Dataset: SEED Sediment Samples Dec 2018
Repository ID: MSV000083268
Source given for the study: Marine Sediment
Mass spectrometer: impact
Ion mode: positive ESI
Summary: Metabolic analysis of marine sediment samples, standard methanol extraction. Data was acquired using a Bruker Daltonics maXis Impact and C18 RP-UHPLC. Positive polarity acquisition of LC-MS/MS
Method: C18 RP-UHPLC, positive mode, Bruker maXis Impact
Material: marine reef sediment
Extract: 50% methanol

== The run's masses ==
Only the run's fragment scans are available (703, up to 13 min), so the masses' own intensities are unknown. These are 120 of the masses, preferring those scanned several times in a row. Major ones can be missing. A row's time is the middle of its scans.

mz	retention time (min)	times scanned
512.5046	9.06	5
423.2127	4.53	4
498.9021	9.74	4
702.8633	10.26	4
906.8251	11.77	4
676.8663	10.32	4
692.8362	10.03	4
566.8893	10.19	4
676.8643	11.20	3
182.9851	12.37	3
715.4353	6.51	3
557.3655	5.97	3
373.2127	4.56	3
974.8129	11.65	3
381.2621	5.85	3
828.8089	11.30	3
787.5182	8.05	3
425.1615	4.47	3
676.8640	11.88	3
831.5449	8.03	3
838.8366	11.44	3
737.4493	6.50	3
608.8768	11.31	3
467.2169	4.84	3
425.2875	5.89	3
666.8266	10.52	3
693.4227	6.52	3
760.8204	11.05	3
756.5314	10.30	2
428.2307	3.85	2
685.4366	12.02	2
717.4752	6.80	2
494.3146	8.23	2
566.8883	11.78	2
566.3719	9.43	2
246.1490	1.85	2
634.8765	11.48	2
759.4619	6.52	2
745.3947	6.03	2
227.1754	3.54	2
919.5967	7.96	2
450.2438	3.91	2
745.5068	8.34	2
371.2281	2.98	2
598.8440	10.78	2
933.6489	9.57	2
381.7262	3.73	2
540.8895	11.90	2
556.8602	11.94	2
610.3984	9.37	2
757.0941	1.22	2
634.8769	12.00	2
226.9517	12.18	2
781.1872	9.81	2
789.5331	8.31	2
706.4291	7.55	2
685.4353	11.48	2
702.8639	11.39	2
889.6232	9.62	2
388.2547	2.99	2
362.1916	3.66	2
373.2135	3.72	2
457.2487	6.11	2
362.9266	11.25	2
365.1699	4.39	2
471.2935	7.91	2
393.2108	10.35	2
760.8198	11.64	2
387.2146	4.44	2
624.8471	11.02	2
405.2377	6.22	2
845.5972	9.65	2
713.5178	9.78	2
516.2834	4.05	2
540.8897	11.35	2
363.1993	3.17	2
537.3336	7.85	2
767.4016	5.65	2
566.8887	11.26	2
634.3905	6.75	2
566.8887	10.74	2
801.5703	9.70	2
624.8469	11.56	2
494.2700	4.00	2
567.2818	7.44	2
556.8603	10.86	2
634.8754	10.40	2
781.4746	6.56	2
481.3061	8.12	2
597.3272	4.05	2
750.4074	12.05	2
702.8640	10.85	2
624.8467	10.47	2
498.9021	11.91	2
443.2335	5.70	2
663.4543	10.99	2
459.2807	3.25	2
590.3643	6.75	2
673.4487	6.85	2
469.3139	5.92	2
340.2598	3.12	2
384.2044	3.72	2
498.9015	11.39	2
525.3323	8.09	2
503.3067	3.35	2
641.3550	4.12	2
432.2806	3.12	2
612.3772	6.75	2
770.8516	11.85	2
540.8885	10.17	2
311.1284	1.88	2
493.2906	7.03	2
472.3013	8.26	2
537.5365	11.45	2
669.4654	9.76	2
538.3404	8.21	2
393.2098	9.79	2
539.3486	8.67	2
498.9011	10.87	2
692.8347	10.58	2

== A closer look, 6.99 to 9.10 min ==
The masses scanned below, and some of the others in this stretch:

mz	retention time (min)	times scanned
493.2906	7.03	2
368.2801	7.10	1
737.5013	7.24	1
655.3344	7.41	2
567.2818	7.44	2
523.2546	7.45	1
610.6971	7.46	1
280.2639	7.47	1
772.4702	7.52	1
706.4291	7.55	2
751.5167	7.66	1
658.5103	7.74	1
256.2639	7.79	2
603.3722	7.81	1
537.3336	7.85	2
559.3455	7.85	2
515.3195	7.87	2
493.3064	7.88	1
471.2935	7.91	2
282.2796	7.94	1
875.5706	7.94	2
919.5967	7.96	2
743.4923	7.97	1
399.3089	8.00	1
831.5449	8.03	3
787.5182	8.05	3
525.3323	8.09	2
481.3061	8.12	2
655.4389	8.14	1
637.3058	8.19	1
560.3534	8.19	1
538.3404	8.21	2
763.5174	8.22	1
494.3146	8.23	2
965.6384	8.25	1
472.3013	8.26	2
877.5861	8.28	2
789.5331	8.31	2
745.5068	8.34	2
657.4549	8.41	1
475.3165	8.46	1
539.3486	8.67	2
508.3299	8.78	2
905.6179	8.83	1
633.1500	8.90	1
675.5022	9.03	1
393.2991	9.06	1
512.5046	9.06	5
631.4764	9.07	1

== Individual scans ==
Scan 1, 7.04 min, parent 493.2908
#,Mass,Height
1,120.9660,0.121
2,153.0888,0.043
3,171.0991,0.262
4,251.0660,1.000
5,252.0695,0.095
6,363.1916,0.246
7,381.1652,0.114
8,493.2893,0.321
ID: C22H47NaO8P+; most likely C22H47O8P as [M+Na]+. No structure assigned.
Assigned peaks:
493.2893 = C22H47NaO8P+ (precursor)
381.1652 = C14H31NaO8P+
363.1916 = C15H33NaO6P+
251.0660 = C7H17NaO6P+
171.0991 = C7H16NaO3+
153.0888 = C7H14NaO2+

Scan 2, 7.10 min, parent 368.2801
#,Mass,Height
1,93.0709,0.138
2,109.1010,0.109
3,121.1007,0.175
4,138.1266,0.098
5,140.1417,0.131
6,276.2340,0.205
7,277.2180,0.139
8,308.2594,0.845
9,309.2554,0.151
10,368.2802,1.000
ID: The ion is C21H38NO4+. A better scan would help confirm this.

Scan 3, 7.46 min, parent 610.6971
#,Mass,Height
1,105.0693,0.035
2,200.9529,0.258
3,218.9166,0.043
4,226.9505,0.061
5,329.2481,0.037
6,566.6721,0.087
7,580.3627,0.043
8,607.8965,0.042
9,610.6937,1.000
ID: Reads as inorganic or metal-containing ion.

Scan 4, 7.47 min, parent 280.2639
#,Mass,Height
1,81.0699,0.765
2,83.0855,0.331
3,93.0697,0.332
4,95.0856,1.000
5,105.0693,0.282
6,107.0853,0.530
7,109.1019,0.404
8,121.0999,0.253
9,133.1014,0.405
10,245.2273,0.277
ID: Tentatively the lipid FA 18:2 amide (C18H33NO, [M+H]+).
Assigned peaks:
133.1014 = C10H13+
109.1019 = C8H13+
107.0853 = C8H11+
105.0693 = C8H9+
95.0856 = C7H11+
93.0697 = C7H9+
83.0855 = C6H11+
81.0699 = C6H9+

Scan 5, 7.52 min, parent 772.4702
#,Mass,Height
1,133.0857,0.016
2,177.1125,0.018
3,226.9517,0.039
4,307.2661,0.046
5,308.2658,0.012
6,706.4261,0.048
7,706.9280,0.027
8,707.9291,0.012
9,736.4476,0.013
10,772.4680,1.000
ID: Precursor loses 2 H2O to 736.4476. Small ions: 133.0857 C6H13O3+.

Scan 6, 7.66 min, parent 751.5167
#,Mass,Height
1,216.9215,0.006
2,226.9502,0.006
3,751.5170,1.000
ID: Ion formula probably C37H76NaO13+. This ion alone may not settle the call.

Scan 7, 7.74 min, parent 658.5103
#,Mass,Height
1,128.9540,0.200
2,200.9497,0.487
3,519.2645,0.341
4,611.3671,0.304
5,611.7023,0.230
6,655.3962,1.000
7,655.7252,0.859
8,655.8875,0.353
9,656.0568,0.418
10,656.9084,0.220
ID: The ion is C33H72NO11+. A better scan would help confirm this. Some main peaks are unassigned, so the spectrum may be mixed.

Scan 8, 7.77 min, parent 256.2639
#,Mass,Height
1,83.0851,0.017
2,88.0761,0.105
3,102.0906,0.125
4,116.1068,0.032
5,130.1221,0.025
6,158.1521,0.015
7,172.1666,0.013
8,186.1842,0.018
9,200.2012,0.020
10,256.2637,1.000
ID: [M+H]+ of C16H33NO; probably Palmitamide, CCCCCCCCCCCCCCCC(N)=O or a near isomer.
Assigned peaks:
256.2637 = C16H34NO+ (precursor)
200.2012 = C12H26NO+
186.1842 = C11H24NO+
130.1221 = C7H16NO+
116.1068 = C6H14NO+
102.0906 = C5H12NO+
88.0761 = C4H10NO+
83.0851 = C6H11+

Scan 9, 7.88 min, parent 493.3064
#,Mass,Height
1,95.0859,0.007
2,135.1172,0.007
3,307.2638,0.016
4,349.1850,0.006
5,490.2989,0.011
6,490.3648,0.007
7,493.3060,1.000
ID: Ion formula probably C30H41N2O4+. A better scan would help confirm this.
Assigned peaks:
493.3060 = C30H41N2O4+ (precursor)
307.2638 = C20H35O2+
135.1172 = C10H15+
95.0859 = C7H11+

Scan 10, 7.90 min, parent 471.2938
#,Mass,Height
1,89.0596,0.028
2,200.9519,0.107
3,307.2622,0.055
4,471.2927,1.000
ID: Ion formula probably C25H43O8+. A better scan would help confirm this.

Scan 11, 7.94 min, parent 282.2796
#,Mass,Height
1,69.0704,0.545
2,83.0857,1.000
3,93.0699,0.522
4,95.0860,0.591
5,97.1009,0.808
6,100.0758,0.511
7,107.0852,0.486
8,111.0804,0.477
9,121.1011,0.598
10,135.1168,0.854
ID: Tentatively the lipid FA 18:1 amide (C18H35NO, [M+H]+).
Assigned peaks:
135.1168 = C10H15+
121.1011 = C9H13+
111.0804 = C7H11O+
107.0852 = C8H11+
100.0758 = C5H10NO+
97.1009 = C7H13+
95.0860 = C7H11+
93.0699 = C7H9+
83.0857 = C6H11+
69.0704 = C5H9+

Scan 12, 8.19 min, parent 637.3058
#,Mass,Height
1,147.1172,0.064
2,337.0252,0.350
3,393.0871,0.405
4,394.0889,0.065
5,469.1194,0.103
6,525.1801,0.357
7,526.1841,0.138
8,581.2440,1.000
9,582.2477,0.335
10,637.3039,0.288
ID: Ion formula probably C33H51O8P2+.
Ranked candidates for C33H50O8P2 [M+H]+:
CC(C)(C)c1ccc(OP2(=O)OCC3(CO2)COP(=O)(Oc2ccc(C(C)(C)C)cc2C(C)(C)C)OC3)c(C(C)(C)C)c1 0.47
not listed 0.53
Assigned peaks:
637.3039 = C33H51O8P2+ (precursor)
581.2440 = C29H43O8P2+
525.1801 = C25H35O8P2+
393.0871 = C15H23O8P2+
337.0252 = C18H10O5P+
147.1172 = C11H15+

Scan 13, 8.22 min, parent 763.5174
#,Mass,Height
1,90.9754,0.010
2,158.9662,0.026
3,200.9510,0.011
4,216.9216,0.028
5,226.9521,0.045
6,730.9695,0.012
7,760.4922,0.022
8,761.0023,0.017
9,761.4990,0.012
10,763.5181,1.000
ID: Ion formula probably C38H76NaO13+. A better scan would help confirm this.

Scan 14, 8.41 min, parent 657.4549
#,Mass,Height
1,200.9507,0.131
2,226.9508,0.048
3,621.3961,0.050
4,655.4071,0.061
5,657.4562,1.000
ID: The ion is C34H66NaO10+. This ion alone may not settle the call.

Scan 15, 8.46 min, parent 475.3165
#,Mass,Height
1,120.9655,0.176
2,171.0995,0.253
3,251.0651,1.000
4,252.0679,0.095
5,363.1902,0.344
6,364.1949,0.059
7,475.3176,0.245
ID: C23H49NaO6P+; most likely C23H49O6P as [M+Na]+. No structure assigned. Likely class: Organic phosphoric acids and derivatives.
Assigned peaks:
475.3176 = C23H49NaO6P+ (precursor)
363.1902 = C15H33NaO6P+
251.0651 = C7H17NaO6P+
171.0995 = C7H16NaO3+

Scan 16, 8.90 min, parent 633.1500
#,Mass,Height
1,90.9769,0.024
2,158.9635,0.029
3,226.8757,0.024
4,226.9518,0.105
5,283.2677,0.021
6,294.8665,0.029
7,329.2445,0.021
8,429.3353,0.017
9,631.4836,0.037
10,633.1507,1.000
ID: Ion formula probably C33H31Cl2N4O3S+. A better scan would help confirm this.

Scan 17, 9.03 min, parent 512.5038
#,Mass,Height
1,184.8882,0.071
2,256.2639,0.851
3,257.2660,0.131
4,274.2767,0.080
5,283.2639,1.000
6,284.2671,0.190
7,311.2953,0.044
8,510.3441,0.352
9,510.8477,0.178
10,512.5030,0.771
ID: The ion is C32H66NO3+. A better scan would help confirm this.

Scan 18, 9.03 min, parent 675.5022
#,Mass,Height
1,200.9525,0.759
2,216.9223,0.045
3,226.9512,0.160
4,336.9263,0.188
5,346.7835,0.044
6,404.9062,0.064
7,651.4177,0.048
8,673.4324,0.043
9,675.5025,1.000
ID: Reads as inorganic or metal-containing ion.

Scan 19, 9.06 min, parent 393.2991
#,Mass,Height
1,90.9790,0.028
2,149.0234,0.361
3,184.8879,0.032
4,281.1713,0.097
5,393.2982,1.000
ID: Ion formula probably C22H42NaO4+. A better scan would help confirm this.

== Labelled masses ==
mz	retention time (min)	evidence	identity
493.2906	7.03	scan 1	probably C22H47O8P [M+Na]+
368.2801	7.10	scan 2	probably C21H38NO4+
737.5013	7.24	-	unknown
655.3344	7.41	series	probably a PEG-type polymer or detergent, in a series with steps of C2H4O
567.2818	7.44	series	probably a PEG-type polymer or detergent, in a series with steps of C2H4O
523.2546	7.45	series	probably a PEG-type polymer or detergent, in a series with steps of C2H4O
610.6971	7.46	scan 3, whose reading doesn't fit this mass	unknown
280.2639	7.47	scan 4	tentatively FA 18:2 amide, C18H33NO [M+H]+, usually a lab contaminant
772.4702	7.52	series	probably a PEG-type polymer or detergent, in a series with steps of C2H4O
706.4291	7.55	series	probably a PEG-type polymer or detergent, in a series with steps of C2H4O
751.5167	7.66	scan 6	tentatively C37H76NaO13+
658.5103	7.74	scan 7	probably C33H72NO11+ (the spectrum may be mixed)
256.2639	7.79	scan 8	likely Palmitamide or an isomer, C16H33NO [M+H]+, usually a lab contaminant
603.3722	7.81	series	probably a PEG-type polymer or detergent, in a series with steps of C2H4O
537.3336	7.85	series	probably a PEG-type polymer or detergent, in a series with steps of C2H4O
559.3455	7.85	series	probably a PEG-type polymer or detergent, in a series with steps of C2H4O
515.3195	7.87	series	probably a PEG-type polymer or detergent, in a series with steps of C2H4O
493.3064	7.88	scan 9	tentatively C30H41N2O4+
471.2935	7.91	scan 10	tentatively C25H43O8+, in a PEG-type series, so probably a contaminant
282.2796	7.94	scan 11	tentatively FA 18:1 amide, C18H35NO [M+H]+, usually a lab contaminant
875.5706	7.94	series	probably a PEG-type polymer or detergent, in a series with steps of C2H4O
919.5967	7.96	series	probably a PEG-type polymer or detergent, in a series with steps of C2H4O
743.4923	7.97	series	probably a PEG-type polymer or detergent, in a series with steps of C2H4O
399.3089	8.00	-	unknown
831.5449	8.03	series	probably a PEG-type polymer or detergent, in a series with steps of C2H4O
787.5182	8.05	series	probably a PEG-type polymer or detergent, in a series with steps of C2H4O
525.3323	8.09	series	probably a PEG-type polymer or detergent, in a series with steps of C2H4O
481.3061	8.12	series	probably a PEG-type polymer or detergent, in a series with steps of C2H4O
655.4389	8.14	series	probably a PEG-type polymer or detergent, in a series with steps of C2H4O
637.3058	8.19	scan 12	tentatively C33H51O8P2+
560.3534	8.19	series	probably a PEG-type polymer or detergent, in a series with steps of C2H4O
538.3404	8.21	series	probably a PEG-type polymer or detergent, in a series with steps of C2H4O
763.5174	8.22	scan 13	tentatively C38H76NaO13+, in a PEG-type series, so probably a contaminant
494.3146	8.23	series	probably a PEG-type polymer or detergent, in a series with steps of C2H4O
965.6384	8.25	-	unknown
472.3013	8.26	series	probably a PEG-type polymer or detergent, in a series with steps of C2H4O
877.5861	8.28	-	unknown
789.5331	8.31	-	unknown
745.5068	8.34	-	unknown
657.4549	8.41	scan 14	probably C34H66NaO10+
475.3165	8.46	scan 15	probably C23H49O6P [M+Na]+
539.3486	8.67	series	probably a PEG-type polymer or detergent, in a series with steps of C2H4O
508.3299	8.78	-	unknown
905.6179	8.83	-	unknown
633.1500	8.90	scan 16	tentatively C33H31Cl2N4O3S+
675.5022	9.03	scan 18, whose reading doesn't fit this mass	unknown
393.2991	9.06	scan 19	tentatively C22H42NaO4+
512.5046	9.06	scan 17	probably C32H66NO3+
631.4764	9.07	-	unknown